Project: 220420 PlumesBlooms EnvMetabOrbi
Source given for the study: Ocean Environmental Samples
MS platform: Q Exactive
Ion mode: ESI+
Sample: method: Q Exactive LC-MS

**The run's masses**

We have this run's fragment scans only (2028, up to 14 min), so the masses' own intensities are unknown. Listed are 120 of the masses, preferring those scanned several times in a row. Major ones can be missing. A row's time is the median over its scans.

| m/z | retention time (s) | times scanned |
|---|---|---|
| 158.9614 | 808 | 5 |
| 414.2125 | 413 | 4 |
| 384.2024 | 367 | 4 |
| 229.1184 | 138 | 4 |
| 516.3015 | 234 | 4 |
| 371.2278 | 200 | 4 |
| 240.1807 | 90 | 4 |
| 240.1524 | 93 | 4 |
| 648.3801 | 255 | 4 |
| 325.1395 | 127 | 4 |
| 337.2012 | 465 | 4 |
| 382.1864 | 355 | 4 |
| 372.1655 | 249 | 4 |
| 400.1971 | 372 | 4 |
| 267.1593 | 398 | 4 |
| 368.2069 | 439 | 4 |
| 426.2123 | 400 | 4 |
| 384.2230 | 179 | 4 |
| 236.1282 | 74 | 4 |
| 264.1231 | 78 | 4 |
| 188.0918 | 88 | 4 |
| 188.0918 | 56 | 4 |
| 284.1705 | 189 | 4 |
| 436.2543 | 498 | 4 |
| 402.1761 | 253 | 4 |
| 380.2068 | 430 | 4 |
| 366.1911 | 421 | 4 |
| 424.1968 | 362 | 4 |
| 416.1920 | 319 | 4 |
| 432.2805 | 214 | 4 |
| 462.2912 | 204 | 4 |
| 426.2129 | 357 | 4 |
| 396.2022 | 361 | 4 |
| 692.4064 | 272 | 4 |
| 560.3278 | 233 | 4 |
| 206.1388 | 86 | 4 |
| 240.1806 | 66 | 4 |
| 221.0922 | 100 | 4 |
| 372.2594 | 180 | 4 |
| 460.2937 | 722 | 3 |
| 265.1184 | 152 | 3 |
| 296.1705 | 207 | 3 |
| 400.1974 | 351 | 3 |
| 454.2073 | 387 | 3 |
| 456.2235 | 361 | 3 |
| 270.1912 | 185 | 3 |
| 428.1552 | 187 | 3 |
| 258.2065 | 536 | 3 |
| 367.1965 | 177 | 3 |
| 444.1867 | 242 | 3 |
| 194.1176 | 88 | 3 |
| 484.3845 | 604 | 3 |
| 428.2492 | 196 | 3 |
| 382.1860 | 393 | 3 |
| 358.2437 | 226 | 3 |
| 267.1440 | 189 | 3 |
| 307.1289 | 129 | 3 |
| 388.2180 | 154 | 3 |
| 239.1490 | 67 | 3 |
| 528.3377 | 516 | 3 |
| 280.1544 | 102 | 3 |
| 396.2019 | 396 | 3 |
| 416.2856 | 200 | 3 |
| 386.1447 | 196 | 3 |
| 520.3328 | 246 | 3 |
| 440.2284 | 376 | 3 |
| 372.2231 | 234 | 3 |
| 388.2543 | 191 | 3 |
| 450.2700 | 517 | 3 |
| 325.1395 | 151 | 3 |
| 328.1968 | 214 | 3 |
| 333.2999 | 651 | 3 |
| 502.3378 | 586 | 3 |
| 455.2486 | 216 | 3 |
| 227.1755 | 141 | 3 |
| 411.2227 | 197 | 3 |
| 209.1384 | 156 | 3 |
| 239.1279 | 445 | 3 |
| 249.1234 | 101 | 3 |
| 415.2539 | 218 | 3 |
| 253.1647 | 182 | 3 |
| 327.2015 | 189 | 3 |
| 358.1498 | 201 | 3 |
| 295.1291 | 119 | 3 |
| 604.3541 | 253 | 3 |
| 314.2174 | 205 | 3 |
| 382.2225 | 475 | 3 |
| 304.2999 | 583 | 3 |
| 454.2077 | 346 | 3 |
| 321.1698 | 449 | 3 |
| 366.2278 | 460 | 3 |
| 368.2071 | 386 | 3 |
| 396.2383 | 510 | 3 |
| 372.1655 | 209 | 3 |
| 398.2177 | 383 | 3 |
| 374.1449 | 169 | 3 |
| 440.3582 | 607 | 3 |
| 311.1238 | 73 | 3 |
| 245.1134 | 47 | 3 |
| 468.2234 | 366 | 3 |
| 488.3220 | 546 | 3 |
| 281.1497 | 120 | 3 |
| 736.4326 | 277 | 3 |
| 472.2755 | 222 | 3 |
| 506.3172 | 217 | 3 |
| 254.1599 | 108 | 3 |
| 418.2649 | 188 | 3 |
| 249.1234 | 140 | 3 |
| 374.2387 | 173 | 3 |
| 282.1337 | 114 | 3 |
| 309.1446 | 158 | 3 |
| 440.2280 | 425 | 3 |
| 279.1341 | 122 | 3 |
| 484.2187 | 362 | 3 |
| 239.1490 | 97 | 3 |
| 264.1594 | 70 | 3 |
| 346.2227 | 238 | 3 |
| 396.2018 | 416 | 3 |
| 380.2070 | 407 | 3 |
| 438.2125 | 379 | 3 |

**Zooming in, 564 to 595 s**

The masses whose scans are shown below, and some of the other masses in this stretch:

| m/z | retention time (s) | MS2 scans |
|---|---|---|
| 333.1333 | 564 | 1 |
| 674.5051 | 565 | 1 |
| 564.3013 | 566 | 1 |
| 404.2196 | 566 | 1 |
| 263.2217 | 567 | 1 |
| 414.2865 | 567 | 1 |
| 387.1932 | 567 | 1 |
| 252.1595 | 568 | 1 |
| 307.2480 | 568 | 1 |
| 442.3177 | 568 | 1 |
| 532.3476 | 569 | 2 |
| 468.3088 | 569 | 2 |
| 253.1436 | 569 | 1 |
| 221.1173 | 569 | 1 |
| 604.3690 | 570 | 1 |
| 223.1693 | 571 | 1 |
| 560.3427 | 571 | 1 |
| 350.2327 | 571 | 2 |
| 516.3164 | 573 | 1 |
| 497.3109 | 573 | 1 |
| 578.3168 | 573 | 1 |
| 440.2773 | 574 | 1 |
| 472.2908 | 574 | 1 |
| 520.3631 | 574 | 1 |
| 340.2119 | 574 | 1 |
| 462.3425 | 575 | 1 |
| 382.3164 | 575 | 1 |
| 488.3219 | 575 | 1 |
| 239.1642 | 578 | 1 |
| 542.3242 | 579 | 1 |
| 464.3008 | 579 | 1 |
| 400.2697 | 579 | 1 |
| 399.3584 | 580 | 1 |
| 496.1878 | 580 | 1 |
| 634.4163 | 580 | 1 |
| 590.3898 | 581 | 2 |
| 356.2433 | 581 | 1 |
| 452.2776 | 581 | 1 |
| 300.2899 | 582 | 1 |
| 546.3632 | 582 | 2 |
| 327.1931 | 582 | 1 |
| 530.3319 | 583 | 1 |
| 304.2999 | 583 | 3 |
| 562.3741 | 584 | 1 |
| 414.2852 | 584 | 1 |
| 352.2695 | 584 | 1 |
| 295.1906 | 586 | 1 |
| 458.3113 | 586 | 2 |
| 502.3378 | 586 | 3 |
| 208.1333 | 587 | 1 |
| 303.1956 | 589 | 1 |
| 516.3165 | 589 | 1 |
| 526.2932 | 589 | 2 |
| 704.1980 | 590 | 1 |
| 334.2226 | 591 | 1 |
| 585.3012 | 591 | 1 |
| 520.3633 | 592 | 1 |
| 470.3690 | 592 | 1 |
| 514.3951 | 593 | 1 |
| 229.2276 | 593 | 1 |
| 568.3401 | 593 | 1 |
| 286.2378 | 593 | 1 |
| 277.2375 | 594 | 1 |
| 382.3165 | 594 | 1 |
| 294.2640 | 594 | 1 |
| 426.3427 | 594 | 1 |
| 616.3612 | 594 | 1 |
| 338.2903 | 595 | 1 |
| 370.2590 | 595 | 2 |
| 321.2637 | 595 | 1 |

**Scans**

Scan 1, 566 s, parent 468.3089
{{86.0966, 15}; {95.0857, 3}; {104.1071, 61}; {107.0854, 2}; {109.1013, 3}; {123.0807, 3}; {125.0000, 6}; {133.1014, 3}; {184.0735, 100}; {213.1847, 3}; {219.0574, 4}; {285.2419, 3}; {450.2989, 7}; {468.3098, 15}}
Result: lysophosphatidylcholine; LPC 14:0; C22H46NO7P; [M+H]+. Branching and the place of the chain on the backbone are not determined.
Fragment ions: 86.0966 C5H12N+ | 104.1071 C5H14NO+ | 125.0000 C2H6O4P+ | 184.0735 C5H15NO4P+ | 450.2989 C22H45NO6P+ (H2O lost) | 468.3098 C22H47NO7P+ (precursor)

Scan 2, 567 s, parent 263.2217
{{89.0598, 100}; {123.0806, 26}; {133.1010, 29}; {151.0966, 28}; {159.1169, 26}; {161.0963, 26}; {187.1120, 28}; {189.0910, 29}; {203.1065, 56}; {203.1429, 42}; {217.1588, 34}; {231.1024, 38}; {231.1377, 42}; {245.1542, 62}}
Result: The ion is C14H31O4+. This scan alone may not settle the call. Much of the strong signal is not assigned to this ion.

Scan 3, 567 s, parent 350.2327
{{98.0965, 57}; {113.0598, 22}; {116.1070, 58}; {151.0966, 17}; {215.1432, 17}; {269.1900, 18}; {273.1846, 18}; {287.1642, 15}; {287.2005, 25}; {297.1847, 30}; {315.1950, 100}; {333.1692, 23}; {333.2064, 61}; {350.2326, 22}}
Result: The ion is C20H32NO4+. (p = 1.00).
Fragment ions: 113.0598 C6H9O2+ | 151.0966 C6H15O4+ | 215.1432 C15H19O+ | 269.1900 C19H25O+ | 273.1846 C18H25O2+ (C2H7NO2 lost) | 287.1642 C18H23O3+ | 287.2005 C19H27O2+ (CH5NO2 lost) | 297.1847 C20H25O2+ (2 H2O + NH3 lost) | 315.1950 C20H27O3+ (H2O + NH3 lost) | 333.2064 C20H29O4+ (NH3 lost) | 350.2326 C20H32NO4+ (precursor)

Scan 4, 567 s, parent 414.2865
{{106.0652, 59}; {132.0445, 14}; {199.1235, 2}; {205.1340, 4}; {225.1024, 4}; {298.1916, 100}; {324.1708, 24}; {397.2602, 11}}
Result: Likely formula C23H32N4O2 ([M+NH4]+, ion C23H36N5O2+). (p = 0.97). Class: Benzene and substituted derivatives.
Structure candidates for C23H32N4O2 [M+NH4]+, most likely first: CCCCNC(=O)Nc1ccc(Cc2ccc(NC(=O)NCCCC)cc2)cc1 0.47 | CC(C)CNC(=O)Nc1ccc(Cc2ccc(NC(=O)NCC(C)C)cc2)cc1 0.16 | other 0.37
Fragment ions: 106.0652 C7H8N+ | 132.0445 C8H6NO+ | 298.1916 C18H24N3O+ | 397.2602 C23H33N4O2+ (NH3 lost)

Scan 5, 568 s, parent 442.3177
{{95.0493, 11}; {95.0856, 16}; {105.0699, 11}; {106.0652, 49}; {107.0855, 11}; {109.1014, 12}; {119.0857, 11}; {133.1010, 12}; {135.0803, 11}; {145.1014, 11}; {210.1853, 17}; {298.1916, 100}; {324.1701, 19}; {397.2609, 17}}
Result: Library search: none. No formula scored well. Precursor loses C2H7N to 397.2609. Low-mass fragments fit 145.1014 C11H13+, 135.0803 C9H11O+, 133.1010 C10H13+, 119.0857 C9H11+, 109.1014 C8H13+, 107.0855 C8H11+, 106.0652 C7H8N+, 105.0699 C8H9+, 95.0856 C7H11+, 95.0493 C6H7O+.

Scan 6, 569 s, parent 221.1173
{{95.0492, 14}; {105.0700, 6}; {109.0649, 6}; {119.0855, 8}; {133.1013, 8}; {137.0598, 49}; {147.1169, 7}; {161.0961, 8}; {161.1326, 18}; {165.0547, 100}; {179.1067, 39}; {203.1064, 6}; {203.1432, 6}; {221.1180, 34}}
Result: The ion is C13H17O3+. (p = 1.00).
Fragment ions: 95.0492 C6H7O+ | 105.0700 C8H9+ | 109.0649 C7H9O+ | 119.0855 C9H11+ | 133.1013 C10H13+ (C3H4O3 lost) | 137.0598 C8H9O2+ (C5H8O lost) | 147.1169 C11H15+ (C2H2O3 lost) | 161.0961 C11H13O+ (C2H4O2 lost) | 165.0547 C9H9O3+ (C4H8 lost) | 179.1067 C11H15O2+ (C2H2O lost) | 203.1064 C13H15O2+ (H2O lost) | 221.1180 C13H17O3+ (precursor)

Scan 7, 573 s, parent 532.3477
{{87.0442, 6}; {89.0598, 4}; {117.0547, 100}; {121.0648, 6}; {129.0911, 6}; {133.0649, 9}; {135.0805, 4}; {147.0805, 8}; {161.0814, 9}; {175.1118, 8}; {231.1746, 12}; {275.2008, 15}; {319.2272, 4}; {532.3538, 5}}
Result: Likely formula C27H46O9 ([M+NH4]+, ion C27H50NO9+). (p = 0.98). Class: Benzene and substituted derivatives.
Fragment ions: 87.0442 C4H7O2+ | 117.0547 C5H9O3+ | 121.0648 C8H9O+ | 129.0911 C7H13O2+ | 133.0649 C9H9O+ | 147.0805 C10H11O+ | 161.0814 C7H13O4+ | 175.1118 C12H15O+ | 231.1746 C16H23O+ | 275.2008 C18H27O2+ | 532.3538 C27H50NO9+ (precursor)

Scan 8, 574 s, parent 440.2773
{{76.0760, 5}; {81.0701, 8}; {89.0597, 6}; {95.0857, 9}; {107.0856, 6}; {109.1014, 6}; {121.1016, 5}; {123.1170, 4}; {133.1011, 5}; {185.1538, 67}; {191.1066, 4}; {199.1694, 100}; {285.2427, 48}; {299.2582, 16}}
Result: Tentative composition C20H43NO7P+. (p = 0.53).
Fragment ions: 76.0760 C3H10NO+ | 81.0701 C6H9+ | 89.0597 C4H9O2+ | 95.0857 C7H11+ | 107.0856 C8H11+ | 109.1014 C8H13+ | 121.1016 C9H13+ | 123.1170 C9H15+ | 133.1011 C10H13+ | 185.1538 C11H21O2+ | 191.1066 C12H15O2+ | 199.1694 C12H23O2+ | 285.2427 C17H33O3+ | 299.2582 C18H35O3+

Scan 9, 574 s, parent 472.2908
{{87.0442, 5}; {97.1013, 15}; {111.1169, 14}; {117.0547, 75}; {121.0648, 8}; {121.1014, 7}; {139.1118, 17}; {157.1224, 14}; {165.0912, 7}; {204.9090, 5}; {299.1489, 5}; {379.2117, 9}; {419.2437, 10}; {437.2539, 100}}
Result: Likely formula C24H38O8 ([M+NH4]+, ion C24H42NO8+). (p = 0.96).
Fragment ions: 87.0442 C4H7O2+ | 97.1013 C7H13+ | 111.1169 C8H15+ | 117.0547 C5H9O3+ | 121.0648 C8H9O+ | 121.1014 C9H13+ | 139.1118 C9H15O+ | 157.1224 C9H17O2+ | 165.0912 C10H13O2+ | 299.1489 C15H23O6+ | 379.2117 C21H31O6+ | 419.2437 C24H35O6+ (2 H2O + NH3 lost) | 437.2539 C24H37O7+ (H2O + NH3 lost)

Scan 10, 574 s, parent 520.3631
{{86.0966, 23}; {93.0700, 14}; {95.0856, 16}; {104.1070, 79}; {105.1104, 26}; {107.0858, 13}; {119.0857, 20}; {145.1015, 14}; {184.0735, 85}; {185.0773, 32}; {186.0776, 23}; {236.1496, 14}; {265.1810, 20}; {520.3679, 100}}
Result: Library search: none. No formula scored well. Low-mass fragments fit 145.1015 C11H13+, 119.0857 C9H11+, 107.0858 C8H11+, 104.1070 C5H14NO+, 95.0856 C7H11+, 93.0700 C7H9+, 86.0966 C5H12N+. Commonly read as 104.1070 (choline), though other structures fit.

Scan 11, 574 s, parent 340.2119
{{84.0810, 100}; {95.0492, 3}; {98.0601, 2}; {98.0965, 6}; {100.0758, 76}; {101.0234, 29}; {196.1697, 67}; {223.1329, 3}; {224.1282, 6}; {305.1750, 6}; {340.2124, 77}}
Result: The ion is C18H30NO5+. (p = 0.91).
Fragment ions: 101.0234 C4H5O3+ | 196.1697 C12H22NO+ | 224.1282 C12H18NO3+ | 305.1750 C18H25O4+ (H2O + NH3 lost) | 340.2124 C18H30NO5+ (precursor)

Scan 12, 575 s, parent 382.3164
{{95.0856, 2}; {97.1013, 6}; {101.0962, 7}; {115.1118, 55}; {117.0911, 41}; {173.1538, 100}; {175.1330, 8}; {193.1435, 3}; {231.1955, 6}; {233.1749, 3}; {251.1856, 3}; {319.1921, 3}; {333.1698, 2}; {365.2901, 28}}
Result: Likely formula C19H40O6 ([M+NH4]+, ion C19H44NO6+). (p = 0.98). Class: Organooxygen compounds.
Fragment ions: 97.1013 C7H13+ | 101.0962 C6H13O+ | 115.1118 C7H15O+ | 117.0911 C6H13O2+ | 173.1538 C10H21O2+ | 175.1330 C9H19O3+ | 365.2901 C19H41O6+ (NH3 lost)

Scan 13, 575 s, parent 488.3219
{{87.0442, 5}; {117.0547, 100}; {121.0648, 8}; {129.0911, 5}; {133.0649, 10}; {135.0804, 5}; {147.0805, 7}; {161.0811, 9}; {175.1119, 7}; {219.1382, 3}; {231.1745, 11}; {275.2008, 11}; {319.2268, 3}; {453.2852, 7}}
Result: Likely formula C25H42O8 ([M+NH4]+, ion C25H46NO8+). (p = 0.97).
Fragment ions: 87.0442 C4H7O2+ | 117.0547 C5H9O3+ | 121.0648 C8H9O+ | 129.0911 C7H13O2+ | 133.0649 C9H9O+ | 135.0804 C9H11O+ | 147.0805 C10H11O+ | 161.0811 C7H13O4+ | 175.1119 C12H15O+ | 231.1745 C16H23O+ | 453.2852 C25H41O7+ (H2O + NH3 lost)

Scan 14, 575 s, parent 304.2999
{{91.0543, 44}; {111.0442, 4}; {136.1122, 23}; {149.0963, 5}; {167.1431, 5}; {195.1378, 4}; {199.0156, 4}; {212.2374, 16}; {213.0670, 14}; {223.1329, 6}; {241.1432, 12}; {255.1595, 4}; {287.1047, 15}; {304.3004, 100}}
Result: The ion is C21H38N+. (p = 0.98).
Fragment ions: 91.0543 C7H7+ | 136.1122 C9H14N+ | 212.2374 C14H30N+ (C7H8 lost) | 304.3004 C21H38N+ (precursor)

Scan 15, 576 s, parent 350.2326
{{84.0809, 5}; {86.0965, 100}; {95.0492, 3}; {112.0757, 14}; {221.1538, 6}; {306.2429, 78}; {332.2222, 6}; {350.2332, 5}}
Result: The ion is C20H32NO4+. (p = 1.00).
Fragment ions: 84.0809 C5H10N+ | 86.0965 C5H12N+ | 112.0757 C6H10NO+ | 221.1538 C14H21O2+ | 306.2429 C19H32NO2+ (CO2 lost) | 332.2222 C20H30NO3+ (H2O lost) | 350.2332 C20H32NO4+ (precursor)

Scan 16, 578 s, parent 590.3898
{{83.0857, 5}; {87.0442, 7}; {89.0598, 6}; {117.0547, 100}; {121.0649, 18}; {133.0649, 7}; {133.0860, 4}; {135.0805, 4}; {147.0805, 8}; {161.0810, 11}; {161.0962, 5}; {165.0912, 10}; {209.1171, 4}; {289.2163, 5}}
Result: Tentative composition C30H56NO10+. (p = 0.56).
Fragment ions: 83.0857 C6H11+ | 87.0442 C4H7O2+ | 89.0598 C4H9O2+ | 117.0547 C5H9O3+ | 121.0649 C8H9O+ | 133.0649 C9H9O+ | 147.0805 C10H11O+ | 161.0810 C7H13O4+ | 161.0962 C11H13O+ | 165.0912 C10H13O2+ | 209.1171 C12H17O3+ | 289.2163 C19H29O2+

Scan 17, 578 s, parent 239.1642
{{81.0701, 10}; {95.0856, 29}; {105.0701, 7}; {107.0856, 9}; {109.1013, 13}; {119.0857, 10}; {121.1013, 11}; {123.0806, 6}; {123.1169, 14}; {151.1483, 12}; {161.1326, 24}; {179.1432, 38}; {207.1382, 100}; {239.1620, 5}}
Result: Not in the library, but it fragments like Methyl jasmonate (CCC=CCC1C(=O)CCC1CC(=O)OC) offset by +14.0157 = +CH2. So [M+H]+ of C14H22O3. Suggests one more CH2 (methylated form or homolog). The link is tentative.
Fragment ions: 81.0701 C6H9+ | 95.0856 C7H11+ | 105.0701 C8H9+ | 107.0856 C8H11+ | 109.1013 C8H13+ | 119.0857 C9H11+ | 121.1013 C9H13+ | 123.0806 C8H11O+ | 123.1169 C9H15+ | 161.1326 C12H17+ (C2H6O3 lost) | 179.1432 C12H19O+ (C2H4O2 lost) | 207.1382 C13H19O2+ (CH4O lost) | 239.1620 C14H23O3+ (precursor)

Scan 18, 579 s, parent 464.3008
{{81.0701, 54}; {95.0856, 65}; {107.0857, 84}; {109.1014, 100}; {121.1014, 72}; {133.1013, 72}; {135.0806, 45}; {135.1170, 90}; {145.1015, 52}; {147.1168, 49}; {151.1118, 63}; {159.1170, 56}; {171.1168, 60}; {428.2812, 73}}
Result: The ion is C26H42NO6+. (p = 1.00).
Fragment ions: 81.0701 C6H9+ | 95.0856 C7H11+ | 107.0857 C8H11+ | 109.1014 C8H13+ | 121.1014 C9H13+ | 133.1013 C10H13+ | 135.0806 C9H11O+ | 135.1170 C10H15+ | 145.1015 C11H13+ | 147.1168 C11H15+ | 151.1118 C10H15O+ | 159.1170 C12H15+ | 171.1168 C13H15+ | 428.2812 C26H38NO4+ (2 H2O lost)

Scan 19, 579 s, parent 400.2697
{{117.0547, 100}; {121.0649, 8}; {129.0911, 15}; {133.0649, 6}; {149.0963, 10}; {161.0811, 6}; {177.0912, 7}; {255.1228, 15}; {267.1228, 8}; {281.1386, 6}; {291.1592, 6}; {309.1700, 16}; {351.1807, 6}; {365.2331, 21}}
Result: Likely formula C21H34O6 ([M+NH4]+, ion C21H38NO6+). (p = 0.94).
Fragment ions: 117.0547 C5H9O3+ | 121.0649 C8H9O+ | 129.0911 C7H13O2+ | 133.0649 C9H9O+ | 149.0963 C10H13O+ | 161.0811 C7H13O4+ | 177.0912 C11H13O2+ | 255.1228 C13H19O5+ | 365.2331 C21H33O5+ (H2O + NH3 lost)

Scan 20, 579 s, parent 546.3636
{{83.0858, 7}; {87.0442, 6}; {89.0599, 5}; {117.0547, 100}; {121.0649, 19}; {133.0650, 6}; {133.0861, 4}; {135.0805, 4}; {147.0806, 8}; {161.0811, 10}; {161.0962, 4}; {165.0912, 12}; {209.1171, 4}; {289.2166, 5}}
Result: Likely formula C28H48O9 ([M+NH4]+, ion C28H52NO9+). (p = 0.90).
Fragment ions: 83.0858 C6H11+ | 87.0442 C4H7O2+ | 89.0599 C4H9O2+ | 117.0547 C5H9O3+ | 121.0649 C8H9O+ | 133.0650 C9H9O+ | 147.0806 C10H11O+ | 161.0811 C7H13O4+ | 161.0962 C11H13O+ | 165.0912 C10H13O2+ | 209.1171 C12H17O3+ | 289.2166 C19H29O2+

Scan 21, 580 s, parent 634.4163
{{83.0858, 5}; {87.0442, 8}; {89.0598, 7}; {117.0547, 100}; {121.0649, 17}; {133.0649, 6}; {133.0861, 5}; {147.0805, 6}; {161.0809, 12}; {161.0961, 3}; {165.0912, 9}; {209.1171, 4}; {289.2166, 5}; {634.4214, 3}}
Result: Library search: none. Tentative formulas, best first: C32H60NO11+, score 0.87. The first would be C32H56O11 as [M+NH4]+. Assuming C32H60NO11+: fragments: 289.2166 C19H29O2+, 209.1171 C12H17O3+, 165.0912 C10H13O2+, 161.0809 C7H13O4+, 147.0805 C10H11O+, 133.0861 C6H13O3+, 133.0649 C9H9O+, 121.0649 C8H9O+, 117.0547 C5H9O3+, 89.0598 C4H9O2+, 87.0442 C4H7O2+, 83.0858 C6H11+.

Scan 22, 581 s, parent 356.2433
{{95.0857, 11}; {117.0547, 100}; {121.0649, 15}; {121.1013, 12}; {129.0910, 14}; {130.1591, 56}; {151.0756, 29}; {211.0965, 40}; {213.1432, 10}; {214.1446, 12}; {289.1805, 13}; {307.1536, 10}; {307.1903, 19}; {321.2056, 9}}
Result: The ion is C19H34NO5+. (p = 0.99).
Fragment ions: 95.0857 C7H11+ | 117.0547 C5H9O3+ | 121.0649 C8H9O+ | 121.1013 C9H13+ | 129.0910 C7H13O2+ | 151.0756 C9H11O2+ | 211.0965 C11H15O4+ | 214.1446 C11H20NO3+ | 289.1805 C18H25O3+ | 307.1903 C18H27O4+ | 321.2056 C19H29O4+ (H2O + NH3 lost)

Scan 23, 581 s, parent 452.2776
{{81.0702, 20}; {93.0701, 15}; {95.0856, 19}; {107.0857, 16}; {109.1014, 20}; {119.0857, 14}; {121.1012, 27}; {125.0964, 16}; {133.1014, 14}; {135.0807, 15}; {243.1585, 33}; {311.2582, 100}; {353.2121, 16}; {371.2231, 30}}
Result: lysophosphatidylethanolamine; LPE 16:1; C21H42NO7P; [M+H]+.
Fragment ions: 81.0702 C6H9+ | 93.0701 C7H9+ | 95.0856 C7H11+ | 107.0857 C8H11+ | 109.1014 C8H13+ | 119.0857 C9H11+ | 121.1012 C9H13+ | 125.0964 C8H13O+ | 133.1014 C10H13+ | 135.0807 C9H11O+ | 243.1585 C13H23O4+ | 311.2582 C19H35O3+ | 353.2121 C19H32NO3P+• | 371.2231 C19H34NO4P+•

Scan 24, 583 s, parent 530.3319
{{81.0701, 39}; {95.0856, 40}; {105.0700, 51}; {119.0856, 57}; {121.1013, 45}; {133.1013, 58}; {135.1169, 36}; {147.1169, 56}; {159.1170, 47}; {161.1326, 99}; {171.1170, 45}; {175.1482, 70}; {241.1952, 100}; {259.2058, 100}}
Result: Likely formula C27H44O9 ([M+NH4]+, ion C27H48NO9+). (p = 0.97).
Fragment ions: 81.0701 C6H9+ | 95.0856 C7H11+ | 105.0700 C8H9+ | 119.0856 C9H11+ | 121.1013 C9H13+ | 133.1013 C10H13+ | 135.1169 C10H15+ | 147.1169 C11H15+ | 159.1170 C12H15+ | 161.1326 C12H17+ | 171.1170 C13H15+ | 175.1482 C13H19+ | 241.1952 C18H25+ | 259.2058 C18H27O+

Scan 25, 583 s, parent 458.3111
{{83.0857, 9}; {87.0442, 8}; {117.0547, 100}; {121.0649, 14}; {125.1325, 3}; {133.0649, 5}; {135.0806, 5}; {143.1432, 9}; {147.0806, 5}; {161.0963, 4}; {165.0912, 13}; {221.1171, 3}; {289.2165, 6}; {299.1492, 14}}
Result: Likely formula C24H40O7 ([M+NH4]+, ion C24H44NO7+). (p = 0.98).
Fragment ions: 83.0857 C6H11+ | 87.0442 C4H7O2+ | 117.0547 C5H9O3+ | 121.0649 C8H9O+ | 133.0649 C9H9O+ | 135.0806 C9H11O+ | 143.1432 C9H19O+ | 147.0806 C10H11O+ | 165.0912 C10H13O2+ | 299.1492 C15H23O6+

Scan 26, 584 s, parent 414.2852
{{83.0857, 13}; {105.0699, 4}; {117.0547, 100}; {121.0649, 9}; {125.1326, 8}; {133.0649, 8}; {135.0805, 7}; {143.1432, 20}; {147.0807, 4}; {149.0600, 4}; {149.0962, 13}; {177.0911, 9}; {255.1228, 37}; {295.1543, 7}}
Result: Likely formula C22H36O6 ([M+NH4]+, ion C22H40NO6+). (p = 0.99).
Fragment ions: 83.0857 C6H11+ | 105.0699 C8H9+ | 117.0547 C5H9O3+ | 121.0649 C8H9O+ | 125.1326 C9H17+ | 133.0649 C9H9O+ | 135.0805 C9H11O+ | 143.1432 C9H19O+ | 147.0807 C10H11O+ | 149.0962 C10H13O+ | 177.0911 C11H13O2+ | 255.1228 C13H19O5+

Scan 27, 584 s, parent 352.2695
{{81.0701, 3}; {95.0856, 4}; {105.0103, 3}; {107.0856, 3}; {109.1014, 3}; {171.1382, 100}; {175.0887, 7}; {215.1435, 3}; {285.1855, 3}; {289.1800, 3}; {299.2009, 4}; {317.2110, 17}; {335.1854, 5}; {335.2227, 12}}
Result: Tentative composition C17H38NO6+. (p = 0.56).
Fragment ions: 95.0856 C7H11+ | 171.1382 C10H19O2+

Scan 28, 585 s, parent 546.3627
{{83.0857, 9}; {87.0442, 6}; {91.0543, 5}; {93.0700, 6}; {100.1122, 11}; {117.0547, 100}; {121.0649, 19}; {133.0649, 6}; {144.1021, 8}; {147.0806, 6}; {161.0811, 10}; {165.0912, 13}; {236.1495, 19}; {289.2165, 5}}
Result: Likely formula C28H48O9 ([M+NH4]+, ion C28H52NO9+). (p = 0.91).
Fragment ions: 83.0857 C6H11+ | 87.0442 C4H7O2+ | 91.0543 C7H7+ | 93.0700 C7H9+ | 117.0547 C5H9O3+ | 121.0649 C8H9O+ | 133.0649 C9H9O+ | 147.0806 C10H11O+ | 161.0811 C7H13O4+ | 165.0912 C10H13O2+ | 236.1495 C10H22NO5+ | 289.2165 C19H29O2+

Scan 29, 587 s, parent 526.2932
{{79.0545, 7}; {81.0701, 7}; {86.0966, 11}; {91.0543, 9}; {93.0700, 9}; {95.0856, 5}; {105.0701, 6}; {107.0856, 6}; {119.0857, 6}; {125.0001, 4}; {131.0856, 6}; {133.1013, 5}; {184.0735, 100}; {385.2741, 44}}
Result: The ion is C27H45NO7P+. (p = 0.99).
Fragment ions: 79.0545 C6H7+ | 81.0701 C6H9+ | 86.0966 C5H12N+ | 91.0543 C7H7+ | 93.0700 C7H9+ | 95.0856 C7H11+ | 105.0701 C8H9+ | 107.0856 C8H11+ | 119.0857 C9H11+ | 125.0001 C2H6O4P+ | 131.0856 C10H11+ | 133.1013 C10H13+ | 184.0735 C5H15NO4P+ | 385.2741 C25H37O3+

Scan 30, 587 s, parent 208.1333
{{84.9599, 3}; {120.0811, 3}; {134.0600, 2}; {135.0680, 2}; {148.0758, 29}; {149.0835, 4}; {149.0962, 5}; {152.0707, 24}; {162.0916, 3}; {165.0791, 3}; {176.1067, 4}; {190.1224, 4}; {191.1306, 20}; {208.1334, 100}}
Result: The ion is C12H18NO2+. (p = 0.98).
Fragment ions: 120.0811 C8H10N+ (C4H8O2 lost) | 134.0600 C8H8NO+ (C4H10O lost) | 148.0758 C9H10NO+ (C3H8O lost) | 149.0835 C9H11NO+• | 149.0962 C10H13O+ (C2H5NO lost) | 152.0707 C8H10NO2+ (C4H8 lost) | 162.0916 C10H12NO+ (C2H6O lost) | 165.0791 C9H11NO2+• | 176.1067 C11H14NO+ (CH4O lost) | 190.1224 C12H16NO+ (H2O lost) | 191.1306 C12H17NO+• | 208.1334 C12H18NO2+ (precursor)

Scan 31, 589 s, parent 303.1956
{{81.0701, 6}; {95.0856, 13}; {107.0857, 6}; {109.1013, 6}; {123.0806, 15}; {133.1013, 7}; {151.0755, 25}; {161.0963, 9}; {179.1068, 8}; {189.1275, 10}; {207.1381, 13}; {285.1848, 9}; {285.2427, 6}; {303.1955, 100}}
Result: The ion is C19H27O3+. (p = 1.00).
Fragment ions: 81.0701 C6H9+ | 95.0856 C7H11+ | 107.0857 C8H11+ | 109.1013 C8H13+ | 123.0806 C8H11O+ | 133.1013 C10H13+ | 151.0755 C9H11O2+ | 161.0963 C11H13O+ | 179.1068 C11H15O2+ | 189.1275 C13H17O+ | 207.1381 C13H19O2+ (C6H8O lost) | 285.1848 C19H25O2+ (H2O lost) | 303.1955 C19H27O3+ (precursor)

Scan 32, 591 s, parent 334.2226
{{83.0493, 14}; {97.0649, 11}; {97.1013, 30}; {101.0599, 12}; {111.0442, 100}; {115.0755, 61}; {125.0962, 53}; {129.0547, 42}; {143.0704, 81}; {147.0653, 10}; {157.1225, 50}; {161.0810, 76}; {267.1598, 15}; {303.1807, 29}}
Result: Likely formula C16H28O6 ([M+NH4]+, ion C16H32NO6+). (p = 1.00). Class: Fatty Acyls.
Fragment ions: 83.0493 C5H7O+ | 97.0649 C6H9O+ | 97.1013 C7H13+ | 101.0599 C5H9O2+ | 111.0442 C6H7O2+ | 115.0755 C6H11O2+ | 125.0962 C8H13O+ | 129.0547 C6H9O3+ | 143.0704 C7H11O3+ | 147.0653 C6H11O4+ | 157.1225 C9H17O2+ | 161.0810 C7H13O4+ | 267.1598 C15H23O4+ | 303.1807 C15H27O6+ (CH5N lost)

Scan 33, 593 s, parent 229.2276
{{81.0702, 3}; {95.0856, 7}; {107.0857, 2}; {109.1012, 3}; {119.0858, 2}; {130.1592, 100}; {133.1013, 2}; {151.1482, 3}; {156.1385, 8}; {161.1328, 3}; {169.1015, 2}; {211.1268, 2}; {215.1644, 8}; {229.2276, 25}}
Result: Likely formula C13H28N2O ([M+H]+, ion C13H29N2O+). (p = 0.92).
Structure candidates for C13H28N2O [M+H]+, most likely first: 1,1,3-tributylurea, CCCCNC(=O)N(CCCC)CCCC 0.21 | other 0.79
Fragment ions: 95.0856 C7H11+ | 130.1592 C8H20N+ (C5H9NO lost) | 156.1385 C9H18NO+ (C4H11N lost) | 229.2276 C13H29N2O+ (precursor)

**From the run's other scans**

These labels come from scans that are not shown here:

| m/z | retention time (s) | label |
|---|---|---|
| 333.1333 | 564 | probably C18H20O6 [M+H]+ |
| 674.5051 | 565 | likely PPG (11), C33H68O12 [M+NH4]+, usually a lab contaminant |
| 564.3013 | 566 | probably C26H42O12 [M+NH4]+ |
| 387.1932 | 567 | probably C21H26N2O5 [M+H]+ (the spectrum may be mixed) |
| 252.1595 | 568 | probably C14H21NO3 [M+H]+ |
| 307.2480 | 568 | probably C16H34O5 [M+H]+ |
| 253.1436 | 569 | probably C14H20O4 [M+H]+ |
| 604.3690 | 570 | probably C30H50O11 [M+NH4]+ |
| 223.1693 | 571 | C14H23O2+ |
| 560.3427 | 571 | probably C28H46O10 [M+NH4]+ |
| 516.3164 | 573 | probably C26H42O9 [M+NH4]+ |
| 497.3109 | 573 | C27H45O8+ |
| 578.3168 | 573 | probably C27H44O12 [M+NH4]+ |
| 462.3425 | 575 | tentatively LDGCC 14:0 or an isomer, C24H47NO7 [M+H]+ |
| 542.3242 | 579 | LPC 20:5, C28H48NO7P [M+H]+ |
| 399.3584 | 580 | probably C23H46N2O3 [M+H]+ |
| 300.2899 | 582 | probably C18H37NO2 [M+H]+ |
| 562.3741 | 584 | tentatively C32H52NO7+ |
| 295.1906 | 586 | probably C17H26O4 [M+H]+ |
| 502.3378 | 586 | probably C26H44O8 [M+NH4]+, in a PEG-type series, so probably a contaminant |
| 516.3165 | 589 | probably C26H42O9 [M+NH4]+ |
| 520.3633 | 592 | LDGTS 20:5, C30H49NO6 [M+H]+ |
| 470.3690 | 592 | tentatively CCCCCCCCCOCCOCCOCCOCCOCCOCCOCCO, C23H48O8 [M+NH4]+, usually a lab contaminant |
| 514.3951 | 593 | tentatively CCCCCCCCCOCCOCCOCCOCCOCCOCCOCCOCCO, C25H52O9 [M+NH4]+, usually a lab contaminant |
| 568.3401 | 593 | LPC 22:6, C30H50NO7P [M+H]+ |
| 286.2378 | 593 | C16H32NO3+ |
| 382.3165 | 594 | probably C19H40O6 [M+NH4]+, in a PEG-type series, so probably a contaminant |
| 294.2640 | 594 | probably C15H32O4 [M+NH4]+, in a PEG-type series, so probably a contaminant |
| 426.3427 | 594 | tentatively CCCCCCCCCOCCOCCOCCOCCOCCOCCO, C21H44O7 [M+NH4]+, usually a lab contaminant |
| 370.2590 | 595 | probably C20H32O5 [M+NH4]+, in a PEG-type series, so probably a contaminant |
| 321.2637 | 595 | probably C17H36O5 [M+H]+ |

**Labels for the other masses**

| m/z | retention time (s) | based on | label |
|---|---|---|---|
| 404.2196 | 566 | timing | probably [M+NH4]+ of the molecule that gives 387.1932 (C21H26N2O5) |
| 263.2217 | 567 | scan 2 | probably C14H31O4+ (the spectrum may be mixed) |
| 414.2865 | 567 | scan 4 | probably C23H32N4O2 [M+NH4]+ |
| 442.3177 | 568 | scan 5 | not assigned |
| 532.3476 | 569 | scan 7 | probably C27H46O9 [M+NH4]+, in a PEG-type series, so probably a contaminant |
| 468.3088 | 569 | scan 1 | LPC 14:0, C22H46NO7P [M+H]+ |
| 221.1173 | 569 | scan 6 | C13H17O3+ |
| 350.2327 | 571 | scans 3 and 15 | C20H32NO4+ |
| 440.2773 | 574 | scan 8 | tentatively C20H43NO7P+ |
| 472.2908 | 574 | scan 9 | probably C24H38O8 [M+NH4]+ |
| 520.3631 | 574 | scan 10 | not assigned |
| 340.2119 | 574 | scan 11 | C18H30NO5+ |
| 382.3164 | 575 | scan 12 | probably C19H40O6 [M+NH4]+, in a PEG-type series, so probably a contaminant |
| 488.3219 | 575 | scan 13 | probably C25H42O8 [M+NH4]+, in a PEG-type series, so probably a contaminant |
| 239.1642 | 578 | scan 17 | probably C14H22O3 [M+H]+ |
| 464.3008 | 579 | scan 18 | C26H42NO6+ |
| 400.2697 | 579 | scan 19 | probably C21H34O6 [M+NH4]+, in a PEG-type series, so probably a contaminant |
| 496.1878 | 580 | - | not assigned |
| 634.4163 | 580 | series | likely an ethoxylated polymer, in a series 44.026 Da apart in neutral mass |
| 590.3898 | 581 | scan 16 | tentatively C30H56NO10+, in a PEG-type series, so probably a contaminant |
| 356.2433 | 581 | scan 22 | C19H34NO5+, in a PEG-type series, so probably a contaminant |
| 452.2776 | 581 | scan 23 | LPE 16:1, C21H42NO7P [M+H]+ |
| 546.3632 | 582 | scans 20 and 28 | probably C28H48O9 [M+NH4]+, in a PEG-type series, so probably a contaminant |
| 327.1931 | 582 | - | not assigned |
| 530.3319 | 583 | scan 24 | probably C27H44O9 [M+NH4]+ |
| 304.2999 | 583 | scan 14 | C21H38N+ |
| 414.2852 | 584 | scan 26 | probably C22H36O6 [M+NH4]+, in a PEG-type series, so probably a contaminant |
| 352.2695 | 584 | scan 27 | tentatively C17H38NO6+ |
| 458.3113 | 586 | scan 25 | probably C24H40O7 [M+NH4]+, in a PEG-type series, so probably a contaminant |
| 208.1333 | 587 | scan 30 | C12H18NO2+ |
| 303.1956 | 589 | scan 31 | C19H27O3+ |
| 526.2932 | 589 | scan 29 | C27H45NO7P+ |
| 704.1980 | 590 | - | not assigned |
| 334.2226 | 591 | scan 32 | probably C16H28O6 [M+NH4]+ |
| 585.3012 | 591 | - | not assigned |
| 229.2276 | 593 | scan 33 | probably C13H28N2O [M+H]+ |
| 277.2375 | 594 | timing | probably [M+H]+ of the molecule that gives 294.2640 (C15H32O4), in a PEG-type series, so probably a contaminant |
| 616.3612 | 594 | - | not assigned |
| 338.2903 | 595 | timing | probably [M+NH4]+ of the molecule that gives 321.2637 (C17H36O5) |

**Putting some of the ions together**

- At 567 s, 2 masses probably come from one molecule, C21H26N2O5: 387.1932 [M+H]+ and 404.2196 [M+NH4]+.
- At 594 s, 2 masses probably come from one molecule, C15H32O4, in a PEG-type series, so probably a contaminant: 294.2640 [M+NH4]+ and 277.2375 [M+H]+.
- At 595 s, 2 masses probably come from one molecule, C17H36O5: 321.2637 [M+H]+ and 338.2903 [M+NH4]+.